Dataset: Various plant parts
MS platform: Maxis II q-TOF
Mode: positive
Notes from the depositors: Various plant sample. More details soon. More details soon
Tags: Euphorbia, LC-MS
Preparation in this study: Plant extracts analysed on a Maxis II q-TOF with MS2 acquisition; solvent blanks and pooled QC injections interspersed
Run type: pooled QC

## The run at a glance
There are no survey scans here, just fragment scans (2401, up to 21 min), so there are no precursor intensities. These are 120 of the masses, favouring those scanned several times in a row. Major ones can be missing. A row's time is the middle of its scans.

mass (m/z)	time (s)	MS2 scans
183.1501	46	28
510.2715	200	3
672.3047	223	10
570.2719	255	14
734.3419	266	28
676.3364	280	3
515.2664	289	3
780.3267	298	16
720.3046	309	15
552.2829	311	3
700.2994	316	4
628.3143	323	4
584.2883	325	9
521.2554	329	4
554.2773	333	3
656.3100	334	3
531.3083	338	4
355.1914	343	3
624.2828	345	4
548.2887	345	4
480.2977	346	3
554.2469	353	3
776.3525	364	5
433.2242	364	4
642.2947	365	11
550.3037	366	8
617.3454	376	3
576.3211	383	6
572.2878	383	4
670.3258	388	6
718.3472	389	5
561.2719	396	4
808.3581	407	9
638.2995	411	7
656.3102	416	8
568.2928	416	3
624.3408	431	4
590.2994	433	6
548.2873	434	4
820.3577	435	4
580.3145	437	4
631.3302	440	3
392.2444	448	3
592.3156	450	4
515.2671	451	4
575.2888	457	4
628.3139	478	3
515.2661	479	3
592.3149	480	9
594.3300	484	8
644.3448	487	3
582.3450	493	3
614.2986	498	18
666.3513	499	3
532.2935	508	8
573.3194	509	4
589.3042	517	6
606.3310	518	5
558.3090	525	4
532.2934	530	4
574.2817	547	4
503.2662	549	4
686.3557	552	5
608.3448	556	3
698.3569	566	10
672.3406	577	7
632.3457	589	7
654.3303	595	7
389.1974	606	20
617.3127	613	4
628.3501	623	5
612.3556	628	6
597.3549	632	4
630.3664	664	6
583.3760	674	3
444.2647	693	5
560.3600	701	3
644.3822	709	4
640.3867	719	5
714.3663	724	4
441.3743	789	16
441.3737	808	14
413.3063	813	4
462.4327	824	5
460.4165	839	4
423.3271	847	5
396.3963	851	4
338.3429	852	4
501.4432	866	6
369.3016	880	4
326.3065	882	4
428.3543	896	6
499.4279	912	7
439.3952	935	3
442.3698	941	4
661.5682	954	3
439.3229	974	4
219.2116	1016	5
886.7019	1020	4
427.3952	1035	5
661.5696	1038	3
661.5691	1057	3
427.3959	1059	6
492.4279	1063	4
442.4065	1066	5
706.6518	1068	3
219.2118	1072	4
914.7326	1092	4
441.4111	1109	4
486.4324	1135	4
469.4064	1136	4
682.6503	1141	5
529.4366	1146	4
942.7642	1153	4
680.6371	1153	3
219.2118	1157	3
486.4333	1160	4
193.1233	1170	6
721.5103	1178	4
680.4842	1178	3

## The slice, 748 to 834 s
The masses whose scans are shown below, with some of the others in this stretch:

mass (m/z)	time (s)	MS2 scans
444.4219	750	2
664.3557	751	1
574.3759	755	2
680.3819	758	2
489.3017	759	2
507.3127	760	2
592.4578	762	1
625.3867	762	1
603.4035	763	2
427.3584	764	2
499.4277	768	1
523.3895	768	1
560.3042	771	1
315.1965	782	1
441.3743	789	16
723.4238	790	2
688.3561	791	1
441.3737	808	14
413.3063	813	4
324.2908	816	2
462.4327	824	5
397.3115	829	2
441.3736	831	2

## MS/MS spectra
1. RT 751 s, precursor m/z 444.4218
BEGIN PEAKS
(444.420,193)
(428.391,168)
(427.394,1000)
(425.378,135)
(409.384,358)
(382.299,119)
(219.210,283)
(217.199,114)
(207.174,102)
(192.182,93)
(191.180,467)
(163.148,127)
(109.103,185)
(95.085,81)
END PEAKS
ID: Ion formula probably C30H54NO+. Another ion of the same compound would help confirm this.
Peak assignments:
95.085 C7H11+
163.148 C12H19+
191.180 C14H23+
207.174 C14H23O+
219.210 C16H27+
409.384 C30H49+
427.394 C30H51O+
428.391 C29H50NO+
444.420 precursor

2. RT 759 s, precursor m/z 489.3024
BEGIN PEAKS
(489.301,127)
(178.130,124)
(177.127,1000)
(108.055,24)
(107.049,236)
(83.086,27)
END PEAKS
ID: Ion formula probably C32H41O4+. Another ion of the same compound would help confirm this.
Peak assignments:
107.049 C7H7O+
177.127 C12H17O+
489.301 precursor

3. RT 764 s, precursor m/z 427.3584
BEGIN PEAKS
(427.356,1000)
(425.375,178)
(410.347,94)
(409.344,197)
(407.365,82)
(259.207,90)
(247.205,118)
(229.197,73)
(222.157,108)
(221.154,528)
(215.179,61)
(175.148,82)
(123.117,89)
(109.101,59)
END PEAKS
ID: Ion C29H47O2+, likely [M+H]+ of C29H46O2; structure open.
Peak assignments:
109.101 C8H13+
123.117 C9H15+
175.148 C13H19+
215.179 C16H23+
221.154 C14H21O2+
229.197 C17H25+
247.205 C17H27O+
259.207 C18H27O+
409.344 C29H45O+
427.356 precursor

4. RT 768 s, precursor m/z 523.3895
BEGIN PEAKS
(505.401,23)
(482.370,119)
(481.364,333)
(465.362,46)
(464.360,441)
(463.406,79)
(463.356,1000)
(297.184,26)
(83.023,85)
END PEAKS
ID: Low-mass fragments fit 83.023 C3H3N2O+. Formula candidates: C33H51N2O3+ 0.19. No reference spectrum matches.

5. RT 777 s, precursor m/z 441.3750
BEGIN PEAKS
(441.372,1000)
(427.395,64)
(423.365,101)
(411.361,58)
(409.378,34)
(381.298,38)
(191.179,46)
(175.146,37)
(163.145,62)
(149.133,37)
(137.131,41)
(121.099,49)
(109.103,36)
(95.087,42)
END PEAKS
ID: Composition C30H49O2+; not identified further. A better scan would help confirm this.
Peak assignments:
109.103 C8H13+
137.131 C10H17+
149.133 C11H17+
175.146 C13H19+
191.179 C14H23+
411.361 C29H47O+
423.365 C30H47O+
441.372 precursor
Ranked candidates for C30H48O2 [M+H]+:
Canophyllal, CC1C(=O)CCC2C1(C)CCC1C2(C)CCC2(C)C3CC(C)(C)CCC3(C=O)CCC12C (0.12)
Soyaspongenol C, CC1(C)C=CC2(C)CCC3(C)C(=CCC4C5(C)CCC(O)C(C)(CO)C5CCC43C)C2C1 (0.05)
other (0.83)

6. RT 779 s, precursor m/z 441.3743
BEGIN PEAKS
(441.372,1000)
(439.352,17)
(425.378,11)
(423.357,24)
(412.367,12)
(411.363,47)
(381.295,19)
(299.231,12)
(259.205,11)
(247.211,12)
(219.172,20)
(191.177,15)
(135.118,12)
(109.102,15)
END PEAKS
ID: Ion formula probably C30H49O2+.
Peak assignments:
109.102 C8H13+
135.118 C10H15+
191.177 C14H23+
219.172 C15H23O+
259.205 C18H27O+
411.363 C29H47O+
423.357 C30H47O+
441.372 precursor

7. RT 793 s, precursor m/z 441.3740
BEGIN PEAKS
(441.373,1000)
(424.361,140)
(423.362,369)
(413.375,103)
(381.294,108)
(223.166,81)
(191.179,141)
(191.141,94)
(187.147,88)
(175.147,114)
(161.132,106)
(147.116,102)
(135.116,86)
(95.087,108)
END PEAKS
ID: Ion C30H49O2+, likely [M+H]+ of C30H48O2; structure open.
Peak assignments:
135.116 C10H15+
147.116 C11H15+
161.132 C12H17+
175.147 C13H19+
187.147 C14H19+
191.141 C13H19O+
191.179 C14H23+
223.166 C14H23O2+
413.375 C29H49O+
423.362 C30H47O+
441.373 precursor
Ranked candidates for C30H48O2 [M+H]+:
Canophyllal, CC1C(=O)CCC2C1(C)CCC1C2(C)CCC2(C)C3CC(C)(C)CCC3(C=O)CCC12C (0.07)
CC1CCC(=O)C2C3(C)CCC4(C)C5CC(C)(C)CCC5(C)CCC4(C)C3CCC12C=O (0.05)
other (0.88)

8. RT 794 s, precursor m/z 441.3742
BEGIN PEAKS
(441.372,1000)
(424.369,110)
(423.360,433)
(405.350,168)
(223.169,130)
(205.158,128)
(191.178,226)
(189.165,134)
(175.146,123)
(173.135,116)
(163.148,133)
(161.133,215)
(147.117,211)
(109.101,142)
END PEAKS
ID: Composition C30H49O2+; not identified further.
Peak assignments:
109.101 C8H13+
147.117 C11H15+
161.133 C12H17+
163.148 C12H19+
175.146 C13H19+
189.165 C14H21+
191.178 C14H23+
205.158 C14H21O+
223.169 C14H23O2+
405.350 C30H45+
423.360 C30H47O+
441.372 precursor

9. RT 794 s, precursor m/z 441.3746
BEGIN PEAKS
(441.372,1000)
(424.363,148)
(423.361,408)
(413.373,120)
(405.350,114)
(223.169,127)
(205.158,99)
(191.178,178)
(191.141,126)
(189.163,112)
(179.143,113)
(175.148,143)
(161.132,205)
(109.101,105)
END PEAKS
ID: Composition C30H49O2+; not identified further.
Peak assignments:
109.101 C8H13+
161.132 C12H17+
175.148 C13H19+
179.143 C12H19O+
189.163 C14H21+
191.141 C13H19O+
191.178 C14H23+
205.158 C14H21O+
223.169 C14H23O2+
405.350 C30H45+
413.373 C29H49O+
423.361 C30H47O+
441.372 precursor

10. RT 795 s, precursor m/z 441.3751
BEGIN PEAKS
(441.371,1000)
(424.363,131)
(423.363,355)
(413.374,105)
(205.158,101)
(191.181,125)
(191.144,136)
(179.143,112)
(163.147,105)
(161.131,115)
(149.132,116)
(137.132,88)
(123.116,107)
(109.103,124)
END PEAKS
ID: Ion C30H49O2+, likely [M+H]+ of C30H48O2; structure open.
Peak assignments:
109.103 C8H13+
123.116 C9H15+
137.132 C10H17+
149.132 C11H17+
161.131 C12H17+
163.147 C12H19+
179.143 C12H19O+
191.144 C13H19O+
191.181 C14H23+
205.158 C14H21O+
413.374 C29H49O+
423.363 C30H47O+
441.371 precursor

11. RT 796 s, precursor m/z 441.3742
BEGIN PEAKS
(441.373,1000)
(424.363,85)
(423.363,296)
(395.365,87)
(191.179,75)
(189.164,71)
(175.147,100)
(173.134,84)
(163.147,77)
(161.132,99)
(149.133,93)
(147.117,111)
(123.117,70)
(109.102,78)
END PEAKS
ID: Composition C30H49O2+; not identified further. Class: Prenol lipids.
Peak assignments:
109.102 C8H13+
123.117 C9H15+
147.117 C11H15+
149.133 C11H17+
161.132 C12H17+
163.147 C12H19+
173.134 C13H17+
175.147 C13H19+
189.164 C14H21+
191.179 C14H23+
395.365 C29H47+
423.363 C30H47O+
441.373 precursor

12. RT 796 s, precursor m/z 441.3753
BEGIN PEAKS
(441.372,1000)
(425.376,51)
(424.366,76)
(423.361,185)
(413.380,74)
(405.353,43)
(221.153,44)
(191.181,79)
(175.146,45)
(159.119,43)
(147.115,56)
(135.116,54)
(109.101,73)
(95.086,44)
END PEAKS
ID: Composition C30H49O2+; not identified further. Class: Prenol lipids.
Peak assignments:
95.086 C7H11+
109.101 C8H13+
135.116 C10H15+
147.115 C11H15+
175.146 C13H19+
191.181 C14H23+
221.153 C14H21O2+
405.353 C30H45+
413.380 C29H49O+
423.361 C30H47O+
441.372 precursor

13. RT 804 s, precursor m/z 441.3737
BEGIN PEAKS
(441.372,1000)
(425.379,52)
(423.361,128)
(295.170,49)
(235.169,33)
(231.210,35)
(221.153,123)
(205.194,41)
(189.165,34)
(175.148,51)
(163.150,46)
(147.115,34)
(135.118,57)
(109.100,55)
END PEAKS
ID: Ion C30H49O2+, likely [M+H]+ of C30H48O2; structure open.
Peak assignments:
109.100 C8H13+
135.118 C10H15+
147.115 C11H15+
175.148 C13H19+
189.165 C14H21+
205.194 C15H25+
221.153 C14H21O2+
231.210 C17H27+
235.169 C15H23O2+
423.361 C30H47O+
441.372 precursor

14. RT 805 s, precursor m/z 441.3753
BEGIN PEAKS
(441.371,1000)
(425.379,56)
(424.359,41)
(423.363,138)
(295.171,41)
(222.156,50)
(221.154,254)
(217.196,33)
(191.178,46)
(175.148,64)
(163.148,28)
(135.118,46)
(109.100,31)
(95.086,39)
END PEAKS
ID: Ion C30H49O2+, likely [M+H]+ of C30H48O2; structure open.
Peak assignments:
95.086 C7H11+
109.100 C8H13+
135.118 C10H15+
163.148 C12H19+
175.148 C13H19+
191.178 C14H23+
217.196 C16H25+
221.154 C14H21O2+
423.363 C30H47O+
441.371 precursor

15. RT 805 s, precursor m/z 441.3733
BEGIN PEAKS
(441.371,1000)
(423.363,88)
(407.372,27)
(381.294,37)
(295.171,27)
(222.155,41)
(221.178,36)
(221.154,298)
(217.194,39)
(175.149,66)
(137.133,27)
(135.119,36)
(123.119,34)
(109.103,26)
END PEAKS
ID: Ion C30H49O2+, likely [M+H]+ of C30H48O2; structure open.
Peak assignments:
137.133 C10H17+
175.149 C13H19+
217.194 C16H25+
221.154 C14H21O2+
423.363 C30H47O+
441.371 precursor

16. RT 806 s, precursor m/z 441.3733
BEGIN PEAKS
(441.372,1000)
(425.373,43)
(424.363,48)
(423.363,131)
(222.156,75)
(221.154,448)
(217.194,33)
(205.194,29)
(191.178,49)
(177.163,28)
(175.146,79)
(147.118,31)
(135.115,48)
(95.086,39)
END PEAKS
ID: Ion C30H49O2+, likely [M+H]+ of C30H48O2; structure open.
Peak assignments:
95.086 C7H11+
135.115 C10H15+
147.118 C11H15+
175.146 C13H19+
177.163 C13H21+
191.178 C14H23+
205.194 C15H25+
217.194 C16H25+
221.154 C14H21O2+
423.363 C30H47O+
441.372 precursor

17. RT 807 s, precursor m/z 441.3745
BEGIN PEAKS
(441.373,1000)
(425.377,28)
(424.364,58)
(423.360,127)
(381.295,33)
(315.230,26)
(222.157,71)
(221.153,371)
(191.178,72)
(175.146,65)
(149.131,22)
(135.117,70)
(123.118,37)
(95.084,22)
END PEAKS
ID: Ion C30H49O2+, likely [M+H]+ of C30H48O2; structure open.
Peak assignments:
95.084 C7H11+
123.118 C9H15+
135.117 C10H15+
149.131 C11H17+
175.146 C13H19+
191.178 C14H23+
221.153 C14H21O2+
315.230 C21H31O2+
423.360 C30H47O+
441.373 precursor

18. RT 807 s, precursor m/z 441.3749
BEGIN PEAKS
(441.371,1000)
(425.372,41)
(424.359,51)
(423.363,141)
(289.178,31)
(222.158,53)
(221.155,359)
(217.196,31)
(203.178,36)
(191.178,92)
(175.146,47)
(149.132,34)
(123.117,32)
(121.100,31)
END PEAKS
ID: Ion C30H49O2+, likely [M+H]+ of C30H48O2; structure open.
Peak assignments:
121.100 C9H13+
123.117 C9H15+
149.132 C11H17+
175.146 C13H19+
191.178 C14H23+
203.178 C15H23+
217.196 C16H25+
221.155 C14H21O2+
423.363 C30H47O+
441.371 precursor

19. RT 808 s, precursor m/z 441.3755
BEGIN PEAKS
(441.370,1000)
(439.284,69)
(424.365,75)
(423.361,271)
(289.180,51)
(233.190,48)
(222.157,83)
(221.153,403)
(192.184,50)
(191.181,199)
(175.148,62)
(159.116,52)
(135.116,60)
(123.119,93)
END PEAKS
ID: Ion C30H49O2+, likely [M+H]+ of C30H48O2; structure open.
Peak assignments:
135.116 C10H15+
159.116 C12H15+
175.148 C13H19+
221.153 C14H21O2+
233.190 C16H25O+
423.361 C30H47O+
441.370 precursor

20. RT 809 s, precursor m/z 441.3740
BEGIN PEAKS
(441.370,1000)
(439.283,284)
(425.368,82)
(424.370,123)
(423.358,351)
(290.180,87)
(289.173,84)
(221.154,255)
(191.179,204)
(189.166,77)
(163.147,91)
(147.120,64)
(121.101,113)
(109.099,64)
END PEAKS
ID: Ion C30H49O2+, likely [M+H]+ of C30H48O2; structure open.
Peak assignments:
109.099 C8H13+
121.101 C9H13+
163.147 C12H19+
191.179 C14H23+
221.154 C14H21O2+
423.358 C30H47O+
441.370 precursor

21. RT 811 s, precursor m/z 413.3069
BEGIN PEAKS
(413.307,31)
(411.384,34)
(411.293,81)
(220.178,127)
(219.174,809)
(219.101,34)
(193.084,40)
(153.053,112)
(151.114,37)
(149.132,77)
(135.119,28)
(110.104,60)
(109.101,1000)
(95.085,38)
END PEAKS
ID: Ion formula probably C27H41O3+.
Peak assignments:
109.101 C8H13+
149.132 C11H17+
153.053 C8H9O3+
193.084 C11H13O3+
219.174 C15H23O+
413.307 precursor
Ranked candidates for C27H40O3 [M+H]+:
CCCCC=CC(C)=CC=CC(=O)OC1CCC2CC(=O)C(=C(C)C)CC2(C)C1C (in silico) (0.08)
CC=CCCC=CCCC=CC(=O)OC(=O)C=C(C)CCC=C(C)CCC=C(C)C (0.06)
other (0.86)

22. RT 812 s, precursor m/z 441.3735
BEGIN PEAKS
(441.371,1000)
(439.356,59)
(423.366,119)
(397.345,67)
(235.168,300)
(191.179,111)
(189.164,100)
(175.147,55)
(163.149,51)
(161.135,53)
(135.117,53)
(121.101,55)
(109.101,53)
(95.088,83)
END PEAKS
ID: Ion C30H49O2+, likely [M+H]+ of C30H48O2; structure open.
Peak assignments:
109.101 C8H13+
121.101 C9H13+
135.117 C10H15+
163.149 C12H19+
175.147 C13H19+
189.164 C14H21+
191.179 C14H23+
235.168 C15H23O2+
397.345 C28H45O+
423.366 C30H47O+
441.371 precursor

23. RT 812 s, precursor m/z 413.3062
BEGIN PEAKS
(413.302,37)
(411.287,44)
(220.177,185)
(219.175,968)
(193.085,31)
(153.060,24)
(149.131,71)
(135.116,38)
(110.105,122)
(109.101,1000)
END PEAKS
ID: Ion formula probably C27H41O3+.
Peak assignments:
109.101 C8H13+
149.131 C11H17+
219.175 C15H23O+
413.302 precursor
Ranked candidates for C27H40O3 [M+H]+:
CCCCC=CC(C)=CC=CC(=O)OC1CCC2CC(=O)C(=C(C)C)CC2(C)C1C (in silico) (0.08)
CC=CCCC=CCCC=CC(=O)OC(=O)C=C(C)CCC=C(C)CCC=C(C)C (0.06)
other (0.86)

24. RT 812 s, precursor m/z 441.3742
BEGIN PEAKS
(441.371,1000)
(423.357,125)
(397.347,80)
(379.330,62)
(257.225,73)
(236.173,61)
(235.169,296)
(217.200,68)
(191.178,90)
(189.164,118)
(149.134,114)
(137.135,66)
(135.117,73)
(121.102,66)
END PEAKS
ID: Ion C30H49O2+, likely [M+H]+ of C30H48O2; structure open.
Peak assignments:
121.102 C9H13+
135.117 C10H15+
149.134 C11H17+
189.164 C14H21+
191.178 C14H23+
235.169 C15H23O2+
257.225 C19H29+
397.347 C28H45O+
423.357 C30H47O+
441.371 precursor

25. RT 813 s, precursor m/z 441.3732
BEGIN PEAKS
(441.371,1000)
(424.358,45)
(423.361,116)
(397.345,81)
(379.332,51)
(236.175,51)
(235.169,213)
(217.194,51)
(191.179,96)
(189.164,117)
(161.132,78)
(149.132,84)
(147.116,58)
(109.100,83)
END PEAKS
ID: Composition C30H49O2+; not identified further. Class: Prenol lipids.
Peak assignments:
109.100 C8H13+
147.116 C11H15+
149.132 C11H17+
161.132 C12H17+
189.164 C14H21+
191.179 C14H23+
217.194 C16H25+
235.169 C15H23O2+
379.332 C28H43+
397.345 C28H45O+
423.361 C30H47O+
441.371 precursor

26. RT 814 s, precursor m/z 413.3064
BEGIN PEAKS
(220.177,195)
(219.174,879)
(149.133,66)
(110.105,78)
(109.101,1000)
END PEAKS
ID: Ion formula probably C27H41O3+.
Peak assignments:
109.101 C8H13+
149.133 C11H17+
219.174 C15H23O+
Ranked candidates for C27H40O3 [M+H]+:
CCCCC=CC(C)=CC=CC(=O)OC1CCC2CC(=O)C(=C(C)C)CC2(C)C1C (in silico) (0.08)
CC=CCCC=CCCC=CC(=O)OC(=O)C=C(C)CCC=C(C)CCC=C(C)C (0.06)
other (0.86)

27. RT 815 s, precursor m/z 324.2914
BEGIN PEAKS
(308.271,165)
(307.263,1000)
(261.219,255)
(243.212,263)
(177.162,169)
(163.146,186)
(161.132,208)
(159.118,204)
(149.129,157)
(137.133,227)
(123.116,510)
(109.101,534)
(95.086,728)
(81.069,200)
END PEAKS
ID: Ion C20H38NO2+, likely [M+NH4]+ of C20H34O2; structure open.
Peak assignments:
81.069 C6H9+
95.086 C7H11+
109.101 C8H13+
123.116 C9H15+
137.133 C10H17+
159.118 C12H15+
161.132 C12H17+
163.146 C12H19+
177.162 C13H21+
243.212 C18H27+
261.219 C18H29O+
307.263 C20H35O2+

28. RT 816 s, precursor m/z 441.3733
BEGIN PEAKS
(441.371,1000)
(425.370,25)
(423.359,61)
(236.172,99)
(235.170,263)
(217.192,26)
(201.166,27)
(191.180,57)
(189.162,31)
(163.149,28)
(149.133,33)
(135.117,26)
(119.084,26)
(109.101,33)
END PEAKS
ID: Ion C30H49O2+, likely [M+H]+ of C30H48O2; structure open.
Peak assignments:
109.101 C8H13+
119.084 C9H11+
135.117 C10H15+
149.133 C11H17+
163.149 C12H19+
189.162 C14H21+
191.180 C14H23+
201.166 C15H21+
217.192 C16H25+
235.170 C15H23O2+
423.359 C30H47O+
441.371 precursor
Ranked candidates for C30H48O2 [M+H]+:
11-oxo-beta-amyrin, CC1(C)CCC2(C)CCC3(C)C(=CC(=O)C4C5(C)CCC(O)C(C)(C)C5CCC43C)C2C1 (0.07)
11-oxo-alpha-amyrin, CC1CCC2(C)CCC3(C)C(=CC(=O)C4C5(C)CCC(O)C(C)(C)C5CCC43C)C2C1C (0.06)
Roburic acid, C=C(C)C1CCC2(C)C(CC=C3C4C(C)C(C)CCC4(C)CCC32C)C1(C)CCC(=O)O (0.03)
other (0.84)

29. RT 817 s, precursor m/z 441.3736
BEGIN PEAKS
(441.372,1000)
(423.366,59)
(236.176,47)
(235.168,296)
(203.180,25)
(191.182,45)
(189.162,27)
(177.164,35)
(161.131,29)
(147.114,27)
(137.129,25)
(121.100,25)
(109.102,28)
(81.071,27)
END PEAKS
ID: Ion C30H49O2+, likely [M+H]+ of C30H48O2; structure open.
Peak assignments:
81.071 C6H9+
109.102 C8H13+
121.100 C9H13+
161.131 C12H17+
177.164 C13H21+
189.162 C14H21+
203.180 C15H23+
235.168 C15H23O2+
423.366 C30H47O+
441.372 precursor
Ranked candidates for C30H48O2 [M+H]+:
11-oxo-alpha-amyrin, CC1CCC2(C)CCC3(C)C(=CC(=O)C4C5(C)CCC(O)C(C)(C)C5CCC43C)C2C1C (0.21)
Roburic acid, C=C(C)C1CCC2(C)C(CC=C3C4C(C)C(C)CCC4(C)CCC32C)C1(C)CCC(=O)O (0.04)
other (0.75)

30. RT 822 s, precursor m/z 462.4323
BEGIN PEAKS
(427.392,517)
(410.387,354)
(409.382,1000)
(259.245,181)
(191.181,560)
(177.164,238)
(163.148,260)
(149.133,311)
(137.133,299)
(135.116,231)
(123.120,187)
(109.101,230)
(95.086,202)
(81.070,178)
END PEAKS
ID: Ion C30H56NO2+, likely [M+NH4]+ of C30H52O2; structure open. A better scan would help confirm this.
Peak assignments:
81.070 C6H9+
95.086 C7H11+
109.101 C8H13+
135.116 C10H15+
137.133 C10H17+
149.133 C11H17+
163.148 C12H19+
177.164 C13H21+
191.181 C14H23+
259.245 C19H31+
409.382 C30H49+
427.392 C30H51O+

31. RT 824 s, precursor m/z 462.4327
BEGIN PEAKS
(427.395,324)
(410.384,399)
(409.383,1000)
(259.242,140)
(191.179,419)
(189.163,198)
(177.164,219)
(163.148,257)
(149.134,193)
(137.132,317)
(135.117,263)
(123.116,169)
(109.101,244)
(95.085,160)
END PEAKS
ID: Ion C30H56NO2+, likely [M+NH4]+ of C30H52O2; structure open.
Peak assignments:
95.085 C7H11+
109.101 C8H13+
123.116 C9H15+
135.117 C10H15+
137.132 C10H17+
149.134 C11H17+
163.148 C12H19+
177.164 C13H21+
189.163 C14H21+
191.179 C14H23+
259.242 C19H31+
409.383 C30H49+
427.395 C30H51O+

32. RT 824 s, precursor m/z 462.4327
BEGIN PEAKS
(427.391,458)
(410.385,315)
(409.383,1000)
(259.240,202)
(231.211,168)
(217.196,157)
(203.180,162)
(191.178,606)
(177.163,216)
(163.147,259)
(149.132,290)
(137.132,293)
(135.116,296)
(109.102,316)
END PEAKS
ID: Ion C30H56NO2+, likely [M+NH4]+ of C30H52O2; structure open. A better scan would help confirm this.
Peak assignments:
109.102 C8H13+
135.116 C10H15+
137.132 C10H17+
149.132 C11H17+
163.147 C12H19+
177.163 C13H21+
191.178 C14H23+
203.180 C15H23+
217.196 C16H25+
231.211 C17H27+
259.240 C19H31+
409.383 C30H49+
427.391 C30H51O+

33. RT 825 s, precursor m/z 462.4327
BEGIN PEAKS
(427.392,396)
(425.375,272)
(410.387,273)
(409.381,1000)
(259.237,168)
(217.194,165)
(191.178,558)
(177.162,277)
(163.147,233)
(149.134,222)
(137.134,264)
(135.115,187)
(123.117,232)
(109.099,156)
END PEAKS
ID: Ion C30H56NO2+, likely [M+NH4]+ of C30H52O2; structure open. A better scan would help confirm this.
Peak assignments:
123.117 C9H15+
135.115 C10H15+
137.134 C10H17+
149.134 C11H17+
163.147 C12H19+
177.162 C13H21+
191.178 C14H23+
217.194 C16H25+
409.381 C30H49+
427.392 C30H51O+

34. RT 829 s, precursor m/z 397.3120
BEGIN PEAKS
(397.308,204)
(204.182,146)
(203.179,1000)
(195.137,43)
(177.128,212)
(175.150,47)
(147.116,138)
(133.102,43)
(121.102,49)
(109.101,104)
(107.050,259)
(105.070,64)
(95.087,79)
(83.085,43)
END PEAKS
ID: [M+H]+ of C27H40O2; a weak lead is delta-Tocotrienol, CC(C)=CCCC(C)=CCCC(C)=CCCC1(C)CCc2cc(O)cc(C)c2O1 or something close to it. A better scan would help confirm this.
Peak assignments:
83.085 C6H11+
105.070 C8H9+
107.050 C7H7O+
109.101 C8H13+
121.102 C9H13+
133.102 C10H13+
147.116 C11H15+
175.150 C13H19+
177.128 C12H17O+
195.137 C12H19O2+
203.179 C15H23+
397.308 precursor
Ranked candidates for C27H40O2 [M+H]+:
delta-Tocotrienol, CC(C)=CCCC(C)=CCCC(C)=CCCC1(C)CCc2cc(O)cc(C)c2O1 (0.16)
other (0.84)

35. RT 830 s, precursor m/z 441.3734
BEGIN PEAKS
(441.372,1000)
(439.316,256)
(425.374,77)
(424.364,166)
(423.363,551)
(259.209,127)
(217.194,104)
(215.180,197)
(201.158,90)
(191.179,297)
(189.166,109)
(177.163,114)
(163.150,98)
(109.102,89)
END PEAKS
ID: Composition C30H49O2+; not identified further.
Peak assignments:
109.102 C8H13+
163.150 C12H19+
177.163 C13H21+
191.179 C14H23+
215.180 C16H23+
217.194 C16H25+
423.363 C30H47O+
441.372 precursor

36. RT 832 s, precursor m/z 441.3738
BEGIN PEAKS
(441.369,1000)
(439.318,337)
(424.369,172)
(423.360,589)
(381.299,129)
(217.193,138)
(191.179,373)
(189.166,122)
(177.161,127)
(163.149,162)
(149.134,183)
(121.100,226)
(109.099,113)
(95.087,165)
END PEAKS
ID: Composition C30H49O2+; not identified further. A better scan would help confirm this.
Peak assignments:
95.087 C7H11+
109.099 C8H13+
121.100 C9H13+
163.149 C12H19+
191.179 C14H23+
217.193 C16H25+
423.360 C30H47O+
441.369 precursor

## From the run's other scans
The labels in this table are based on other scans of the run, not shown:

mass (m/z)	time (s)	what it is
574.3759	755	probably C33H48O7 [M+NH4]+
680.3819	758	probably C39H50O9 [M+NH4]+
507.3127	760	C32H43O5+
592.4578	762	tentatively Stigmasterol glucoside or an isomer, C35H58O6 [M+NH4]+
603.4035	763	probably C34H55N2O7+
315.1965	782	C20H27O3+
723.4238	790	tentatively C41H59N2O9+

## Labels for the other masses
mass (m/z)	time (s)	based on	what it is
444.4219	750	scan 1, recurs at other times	tentatively C30H54NO+ (perhaps background, or a peak's tail)
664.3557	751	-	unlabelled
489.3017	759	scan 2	tentatively C32H41O4+
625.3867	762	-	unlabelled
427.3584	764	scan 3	probably C29H46O2 [M+H]+
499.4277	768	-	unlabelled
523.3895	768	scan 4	unlabelled
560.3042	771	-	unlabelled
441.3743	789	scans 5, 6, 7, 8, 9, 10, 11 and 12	probably C30H48O2 [M+H]+
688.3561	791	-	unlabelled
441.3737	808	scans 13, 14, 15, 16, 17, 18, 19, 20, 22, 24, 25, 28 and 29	probably C30H48O2 [M+H]+
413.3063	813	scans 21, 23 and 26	tentatively C27H41O3+
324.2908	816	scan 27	probably C20H34O2 [M+NH4]+
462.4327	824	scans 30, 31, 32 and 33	probably C30H52O2 [M+NH4]+
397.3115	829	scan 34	tentatively delta-Tocotrienol or an isomer, C27H40O2 [M+H]+
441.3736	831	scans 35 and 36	C30H49O2+